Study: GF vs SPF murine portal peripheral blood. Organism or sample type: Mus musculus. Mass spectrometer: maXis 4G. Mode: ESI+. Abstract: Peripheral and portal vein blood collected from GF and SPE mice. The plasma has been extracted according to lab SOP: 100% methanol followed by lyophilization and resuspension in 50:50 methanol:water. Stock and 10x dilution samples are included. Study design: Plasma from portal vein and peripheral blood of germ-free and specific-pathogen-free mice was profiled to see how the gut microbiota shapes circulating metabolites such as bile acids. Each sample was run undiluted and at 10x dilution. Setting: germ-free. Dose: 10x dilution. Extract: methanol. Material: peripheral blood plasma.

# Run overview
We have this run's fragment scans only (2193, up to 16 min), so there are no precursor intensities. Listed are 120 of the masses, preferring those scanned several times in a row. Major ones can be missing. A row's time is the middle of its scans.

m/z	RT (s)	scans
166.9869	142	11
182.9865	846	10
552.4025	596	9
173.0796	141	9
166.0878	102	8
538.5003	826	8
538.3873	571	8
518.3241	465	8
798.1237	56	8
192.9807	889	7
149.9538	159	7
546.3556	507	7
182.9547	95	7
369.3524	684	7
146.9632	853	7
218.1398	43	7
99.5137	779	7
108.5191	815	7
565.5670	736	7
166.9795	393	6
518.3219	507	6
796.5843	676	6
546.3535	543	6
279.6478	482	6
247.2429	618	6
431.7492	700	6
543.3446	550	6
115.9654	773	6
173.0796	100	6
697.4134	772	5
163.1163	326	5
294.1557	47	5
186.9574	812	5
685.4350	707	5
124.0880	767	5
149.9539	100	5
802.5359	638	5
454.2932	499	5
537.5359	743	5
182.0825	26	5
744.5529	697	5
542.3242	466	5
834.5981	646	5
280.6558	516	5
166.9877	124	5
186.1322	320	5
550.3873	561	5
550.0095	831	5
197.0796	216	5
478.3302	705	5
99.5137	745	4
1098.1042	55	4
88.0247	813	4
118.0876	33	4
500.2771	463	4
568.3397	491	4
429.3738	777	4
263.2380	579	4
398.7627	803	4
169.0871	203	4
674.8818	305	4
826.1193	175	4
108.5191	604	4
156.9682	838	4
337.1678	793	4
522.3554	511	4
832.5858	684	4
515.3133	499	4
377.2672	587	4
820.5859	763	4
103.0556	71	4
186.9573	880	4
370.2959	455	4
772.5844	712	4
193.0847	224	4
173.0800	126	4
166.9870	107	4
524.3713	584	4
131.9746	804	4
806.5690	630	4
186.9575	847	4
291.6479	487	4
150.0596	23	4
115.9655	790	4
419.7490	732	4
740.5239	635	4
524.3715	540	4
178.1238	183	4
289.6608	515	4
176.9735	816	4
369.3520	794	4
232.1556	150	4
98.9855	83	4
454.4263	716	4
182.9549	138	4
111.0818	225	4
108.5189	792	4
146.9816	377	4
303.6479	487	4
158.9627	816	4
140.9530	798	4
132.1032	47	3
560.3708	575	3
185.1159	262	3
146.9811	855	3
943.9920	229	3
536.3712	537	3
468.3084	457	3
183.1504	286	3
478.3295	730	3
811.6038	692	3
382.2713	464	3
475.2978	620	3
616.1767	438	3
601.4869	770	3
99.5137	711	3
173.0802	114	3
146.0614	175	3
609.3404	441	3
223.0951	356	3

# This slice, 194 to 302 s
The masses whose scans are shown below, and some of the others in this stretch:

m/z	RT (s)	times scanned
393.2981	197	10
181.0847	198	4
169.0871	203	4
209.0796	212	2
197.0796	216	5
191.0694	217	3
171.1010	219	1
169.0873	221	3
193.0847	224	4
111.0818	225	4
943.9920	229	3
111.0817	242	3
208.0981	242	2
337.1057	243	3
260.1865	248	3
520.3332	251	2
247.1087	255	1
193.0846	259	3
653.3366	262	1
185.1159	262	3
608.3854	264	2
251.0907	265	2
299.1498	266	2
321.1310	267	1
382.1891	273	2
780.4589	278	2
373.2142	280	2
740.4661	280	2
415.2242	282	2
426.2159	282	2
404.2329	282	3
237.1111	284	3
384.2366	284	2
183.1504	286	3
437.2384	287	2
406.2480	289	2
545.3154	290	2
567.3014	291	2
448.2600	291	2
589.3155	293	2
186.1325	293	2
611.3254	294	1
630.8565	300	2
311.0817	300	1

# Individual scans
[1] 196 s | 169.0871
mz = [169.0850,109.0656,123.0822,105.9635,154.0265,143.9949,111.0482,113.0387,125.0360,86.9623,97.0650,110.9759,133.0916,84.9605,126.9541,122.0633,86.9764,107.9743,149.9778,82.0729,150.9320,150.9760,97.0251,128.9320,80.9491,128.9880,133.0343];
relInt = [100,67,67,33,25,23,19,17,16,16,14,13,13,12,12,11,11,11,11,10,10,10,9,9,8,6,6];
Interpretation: Mass differences fit CH2O2 to 123.0822. No confident formula. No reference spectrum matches.

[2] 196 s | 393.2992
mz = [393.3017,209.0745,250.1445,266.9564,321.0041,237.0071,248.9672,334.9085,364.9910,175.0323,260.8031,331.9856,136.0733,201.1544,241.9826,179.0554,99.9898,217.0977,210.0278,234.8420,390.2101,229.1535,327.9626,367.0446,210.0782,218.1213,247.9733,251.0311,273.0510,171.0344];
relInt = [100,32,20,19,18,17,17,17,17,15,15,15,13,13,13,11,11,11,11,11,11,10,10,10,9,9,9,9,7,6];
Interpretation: Ion formula probably C22H42NaO4+. Another ion of the same compound would help confirm this. Much of the strong signal is not assigned to this ion.

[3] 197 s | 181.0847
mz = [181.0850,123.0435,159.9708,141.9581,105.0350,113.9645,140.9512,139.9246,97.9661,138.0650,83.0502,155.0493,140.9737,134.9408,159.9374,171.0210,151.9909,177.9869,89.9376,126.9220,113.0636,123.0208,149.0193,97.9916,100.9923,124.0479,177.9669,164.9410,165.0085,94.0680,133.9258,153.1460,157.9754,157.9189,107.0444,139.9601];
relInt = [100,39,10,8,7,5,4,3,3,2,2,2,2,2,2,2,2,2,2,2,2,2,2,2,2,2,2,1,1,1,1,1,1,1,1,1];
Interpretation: Reads as inorganic or metal-containing ion. A better scan would help confirm this.

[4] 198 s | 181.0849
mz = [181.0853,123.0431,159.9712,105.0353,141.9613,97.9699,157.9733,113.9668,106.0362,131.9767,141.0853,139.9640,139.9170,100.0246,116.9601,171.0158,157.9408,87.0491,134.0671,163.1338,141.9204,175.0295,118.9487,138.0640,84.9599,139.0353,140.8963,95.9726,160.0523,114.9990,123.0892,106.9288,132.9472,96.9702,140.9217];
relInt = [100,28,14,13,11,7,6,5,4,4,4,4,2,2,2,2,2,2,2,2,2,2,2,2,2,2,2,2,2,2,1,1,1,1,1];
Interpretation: Reads as inorganic or metal-containing ion. A better scan would help confirm this.

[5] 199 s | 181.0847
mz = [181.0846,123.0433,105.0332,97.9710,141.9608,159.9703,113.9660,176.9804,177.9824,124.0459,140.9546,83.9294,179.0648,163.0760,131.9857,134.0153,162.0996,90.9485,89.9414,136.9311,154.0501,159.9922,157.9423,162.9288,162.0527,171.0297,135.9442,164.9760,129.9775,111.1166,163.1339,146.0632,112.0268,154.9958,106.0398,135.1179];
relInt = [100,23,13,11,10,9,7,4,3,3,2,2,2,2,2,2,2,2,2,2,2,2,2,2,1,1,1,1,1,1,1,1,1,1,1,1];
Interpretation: Reads as inorganic or metal-containing ion. A better scan would help confirm this.

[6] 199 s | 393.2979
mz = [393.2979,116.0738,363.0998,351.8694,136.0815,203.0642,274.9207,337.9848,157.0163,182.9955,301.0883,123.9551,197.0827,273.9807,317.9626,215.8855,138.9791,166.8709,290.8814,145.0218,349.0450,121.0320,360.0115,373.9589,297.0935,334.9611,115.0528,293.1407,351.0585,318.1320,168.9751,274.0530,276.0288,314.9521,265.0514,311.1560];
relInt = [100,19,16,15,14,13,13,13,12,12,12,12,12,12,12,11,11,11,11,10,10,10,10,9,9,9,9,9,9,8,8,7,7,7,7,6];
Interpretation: Ion formula probably C22H42NaO4+. Another ion of the same compound would help confirm this. Much of the strong signal is not assigned to this ion.

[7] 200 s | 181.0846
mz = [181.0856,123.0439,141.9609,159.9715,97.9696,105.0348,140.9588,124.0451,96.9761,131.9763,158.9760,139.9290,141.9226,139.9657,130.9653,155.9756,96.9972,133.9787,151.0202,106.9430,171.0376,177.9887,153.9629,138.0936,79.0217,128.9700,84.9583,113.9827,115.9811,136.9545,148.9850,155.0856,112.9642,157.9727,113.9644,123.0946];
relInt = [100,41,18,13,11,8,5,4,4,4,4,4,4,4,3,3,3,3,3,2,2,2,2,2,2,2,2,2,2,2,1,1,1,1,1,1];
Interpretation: Reads as inorganic or metal-containing ion. A better scan would help confirm this.

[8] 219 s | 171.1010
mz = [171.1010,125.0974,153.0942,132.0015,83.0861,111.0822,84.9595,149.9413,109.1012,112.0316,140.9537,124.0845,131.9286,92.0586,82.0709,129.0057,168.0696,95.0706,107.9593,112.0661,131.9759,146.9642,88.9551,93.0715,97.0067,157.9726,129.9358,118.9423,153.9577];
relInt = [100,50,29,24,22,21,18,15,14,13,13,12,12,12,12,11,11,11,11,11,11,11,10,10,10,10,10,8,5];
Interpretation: Mass differences fit CH2O2 to 125.0974. No confident formula. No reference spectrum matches.

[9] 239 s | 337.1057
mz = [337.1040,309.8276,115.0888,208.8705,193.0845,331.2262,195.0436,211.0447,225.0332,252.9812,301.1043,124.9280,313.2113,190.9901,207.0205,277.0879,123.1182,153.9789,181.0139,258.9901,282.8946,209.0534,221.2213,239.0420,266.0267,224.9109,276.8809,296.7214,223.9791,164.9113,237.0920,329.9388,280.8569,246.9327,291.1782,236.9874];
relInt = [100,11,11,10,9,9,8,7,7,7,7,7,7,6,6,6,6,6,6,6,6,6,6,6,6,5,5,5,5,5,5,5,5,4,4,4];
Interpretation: Mass differences fit C2H4O2 to 277.0879. No confident formula. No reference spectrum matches.

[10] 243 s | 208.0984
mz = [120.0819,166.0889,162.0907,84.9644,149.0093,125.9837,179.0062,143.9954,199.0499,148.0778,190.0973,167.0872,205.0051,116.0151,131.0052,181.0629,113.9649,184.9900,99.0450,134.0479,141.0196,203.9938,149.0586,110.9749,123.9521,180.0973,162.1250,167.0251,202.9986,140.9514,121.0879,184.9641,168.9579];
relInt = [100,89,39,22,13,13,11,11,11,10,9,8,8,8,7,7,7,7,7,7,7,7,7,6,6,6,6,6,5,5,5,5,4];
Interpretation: Mass differences fit C2H2O to 166.0889. No confident formula. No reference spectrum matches.

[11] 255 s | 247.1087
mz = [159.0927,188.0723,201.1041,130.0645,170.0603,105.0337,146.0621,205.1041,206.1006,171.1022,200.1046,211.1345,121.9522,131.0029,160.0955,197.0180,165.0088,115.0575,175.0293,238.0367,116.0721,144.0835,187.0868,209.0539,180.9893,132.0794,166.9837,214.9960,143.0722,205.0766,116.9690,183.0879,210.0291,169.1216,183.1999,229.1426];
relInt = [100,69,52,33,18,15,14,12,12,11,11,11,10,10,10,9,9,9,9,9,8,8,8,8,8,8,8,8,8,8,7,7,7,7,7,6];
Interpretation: Ion formula probably C13H15N2O3+. Another ion of the same compound would help confirm this.
Annotated peaks: 201.1041 = C12H13N2O+; 188.0723 = C11H10NO2+; 159.0927 = C10H11N2+; 146.0621 = C9H8NO+; 143.0722 = C7H11O3+; 116.0721 = C5H10NO2+; 105.0337 = C7H5O+

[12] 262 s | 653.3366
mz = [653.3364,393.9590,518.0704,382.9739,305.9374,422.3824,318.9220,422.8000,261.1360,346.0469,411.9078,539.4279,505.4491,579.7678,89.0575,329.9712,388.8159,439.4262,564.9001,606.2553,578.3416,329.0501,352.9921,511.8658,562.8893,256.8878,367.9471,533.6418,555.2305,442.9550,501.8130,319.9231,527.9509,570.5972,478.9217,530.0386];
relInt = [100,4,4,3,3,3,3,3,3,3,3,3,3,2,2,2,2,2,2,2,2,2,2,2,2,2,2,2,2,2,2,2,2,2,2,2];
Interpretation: Ion formula probably C28H54NaO15+. Another ion of the same compound would help confirm this.

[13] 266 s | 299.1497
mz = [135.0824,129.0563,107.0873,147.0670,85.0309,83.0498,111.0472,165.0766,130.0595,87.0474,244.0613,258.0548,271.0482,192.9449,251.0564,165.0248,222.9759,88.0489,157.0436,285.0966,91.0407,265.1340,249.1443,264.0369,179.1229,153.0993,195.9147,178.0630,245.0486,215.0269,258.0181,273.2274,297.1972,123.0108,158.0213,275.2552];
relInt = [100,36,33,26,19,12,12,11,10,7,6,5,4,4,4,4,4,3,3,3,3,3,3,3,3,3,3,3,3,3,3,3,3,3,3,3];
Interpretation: Ion C15H23O6+, likely [M+H]+ of C15H22O6; structure open.
Ranked candidates for C15H22O6 [M+H]+: Cc1ccc(C2OCC(O)C(C(O)C(O)CO)O2)cc1C 0.17; Cc1ccc(C2OC(CO)C(O)C(C(O)CO)O2)cc1C 0.08; Cc1ccc(C2OCC(O)C(C(O)C(O)CO)O2)c(C)c1 0.06; none of these 0.69
Annotated peaks: 165.0766 = C6H13O5+; 147.0670 = C6H11O4+; 135.0824 = C9H11O+; 129.0563 = C6H9O3+; 107.0873 = C8H11+; 83.0498 = C5H7O+

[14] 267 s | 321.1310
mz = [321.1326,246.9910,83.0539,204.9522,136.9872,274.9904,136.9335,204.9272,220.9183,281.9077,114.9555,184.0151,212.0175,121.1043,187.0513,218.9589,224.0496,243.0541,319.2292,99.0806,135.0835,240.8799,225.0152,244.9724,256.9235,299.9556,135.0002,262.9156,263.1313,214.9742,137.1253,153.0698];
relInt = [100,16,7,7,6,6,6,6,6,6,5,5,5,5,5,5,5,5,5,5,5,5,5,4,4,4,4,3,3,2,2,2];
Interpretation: Elutes with scan 13, and the two masses fit one molecule, C15H22O6, as [M+H]+ there and [M+Na]+ here. That would make the ion C15H22NaO6+.

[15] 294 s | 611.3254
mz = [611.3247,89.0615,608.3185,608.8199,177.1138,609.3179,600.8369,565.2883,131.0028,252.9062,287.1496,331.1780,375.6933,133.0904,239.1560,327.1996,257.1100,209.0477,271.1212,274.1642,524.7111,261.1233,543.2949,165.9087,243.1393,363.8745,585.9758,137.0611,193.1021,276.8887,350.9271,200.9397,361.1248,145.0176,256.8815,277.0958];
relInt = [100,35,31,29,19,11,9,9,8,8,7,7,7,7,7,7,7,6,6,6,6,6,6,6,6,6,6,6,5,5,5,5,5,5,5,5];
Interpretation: Mass differences fit C2H6O to 565.2883. No confident formula. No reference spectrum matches.

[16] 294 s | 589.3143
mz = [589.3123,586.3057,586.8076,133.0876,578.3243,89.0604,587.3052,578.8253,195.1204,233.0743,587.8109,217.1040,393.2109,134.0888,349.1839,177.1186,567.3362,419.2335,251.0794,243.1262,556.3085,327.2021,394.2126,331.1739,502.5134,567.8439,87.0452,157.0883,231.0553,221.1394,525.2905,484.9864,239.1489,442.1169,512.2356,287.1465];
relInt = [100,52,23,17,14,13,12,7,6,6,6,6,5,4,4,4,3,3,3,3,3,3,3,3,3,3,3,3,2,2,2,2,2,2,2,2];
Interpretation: No confident formula. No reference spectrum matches.

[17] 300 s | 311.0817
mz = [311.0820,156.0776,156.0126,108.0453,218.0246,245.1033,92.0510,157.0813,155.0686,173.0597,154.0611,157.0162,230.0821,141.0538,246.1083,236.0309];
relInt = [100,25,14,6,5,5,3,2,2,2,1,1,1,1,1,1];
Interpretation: Level 2: Sulfadimethoxine | C12H14N4O4S | [M+H]+ | N(c1cc(OC)nc(OC)n1)S(=O)(=O)c1ccc(N)cc1 Alternative with the same formula: Sulfadoxine (COc1ncnc(NS(=O)(=O)c2ccc(N)cc2)c1OC).
Annotated peaks: 311.0820 = C12H15N4O4S+ (precursor); 218.0246 = C6H8N3O4S+; 156.0776 = C6H10N3O2+; 156.0126 = C6H6NO2S+; 108.0453 = C6H6NO+; 92.0510 = C6H6N+

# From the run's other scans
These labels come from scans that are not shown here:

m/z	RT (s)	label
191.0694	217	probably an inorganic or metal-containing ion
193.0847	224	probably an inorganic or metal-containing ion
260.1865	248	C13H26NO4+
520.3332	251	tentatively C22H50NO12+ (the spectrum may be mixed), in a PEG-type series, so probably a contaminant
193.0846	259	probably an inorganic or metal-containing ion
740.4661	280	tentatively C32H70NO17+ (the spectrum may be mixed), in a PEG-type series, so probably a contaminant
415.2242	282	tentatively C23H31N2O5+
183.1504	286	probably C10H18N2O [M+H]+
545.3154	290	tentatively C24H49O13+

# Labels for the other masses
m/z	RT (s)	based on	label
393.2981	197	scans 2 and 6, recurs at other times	tentatively C22H42NaO4+ (the spectrum may be mixed) (perhaps background, or a peak's tail)
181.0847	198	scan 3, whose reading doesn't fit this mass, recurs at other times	not assigned (perhaps background, or a peak's tail)
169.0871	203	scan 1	not assigned
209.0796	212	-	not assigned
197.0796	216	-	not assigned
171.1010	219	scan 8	not assigned
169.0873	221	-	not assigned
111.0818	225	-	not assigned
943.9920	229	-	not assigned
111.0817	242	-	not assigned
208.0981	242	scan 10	not assigned
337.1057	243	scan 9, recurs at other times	not assigned (perhaps background, or a peak's tail)
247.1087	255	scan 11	tentatively C13H15N2O3+
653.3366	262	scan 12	tentatively C28H54NaO15+
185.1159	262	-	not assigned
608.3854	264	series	likely a PEG-type polymer or detergent, one of a series 44.026 Da apart in neutral mass
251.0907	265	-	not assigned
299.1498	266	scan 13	probably C15H22O6 [M+H]+
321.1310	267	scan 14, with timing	probably [M+Na]+ of the molecule that gives 299.1498 (C15H22O6)
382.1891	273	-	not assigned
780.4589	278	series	likely a PEG-type polymer or detergent, one of a series 44.026 Da apart in neutral mass
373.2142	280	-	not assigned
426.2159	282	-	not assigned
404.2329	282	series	likely a PEG-type polymer or detergent, one of a series 44.026 Da apart in neutral mass
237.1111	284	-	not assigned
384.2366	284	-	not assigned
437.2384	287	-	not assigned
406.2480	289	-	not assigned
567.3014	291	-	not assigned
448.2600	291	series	likely a PEG-type polymer or detergent, one of a series 44.026 Da apart in neutral mass
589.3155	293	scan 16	not assigned
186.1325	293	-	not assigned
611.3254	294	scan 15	not assigned
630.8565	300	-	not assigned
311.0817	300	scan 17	putatively Sulfadimethoxine or an isomer, C12H14N4O4S [M+H]+, often an added standard

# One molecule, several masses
- At 266 s, 2 masses probably come from one molecule, C15H22O6: 299.1498 [M+H]+ and 321.1310 [M+Na]+.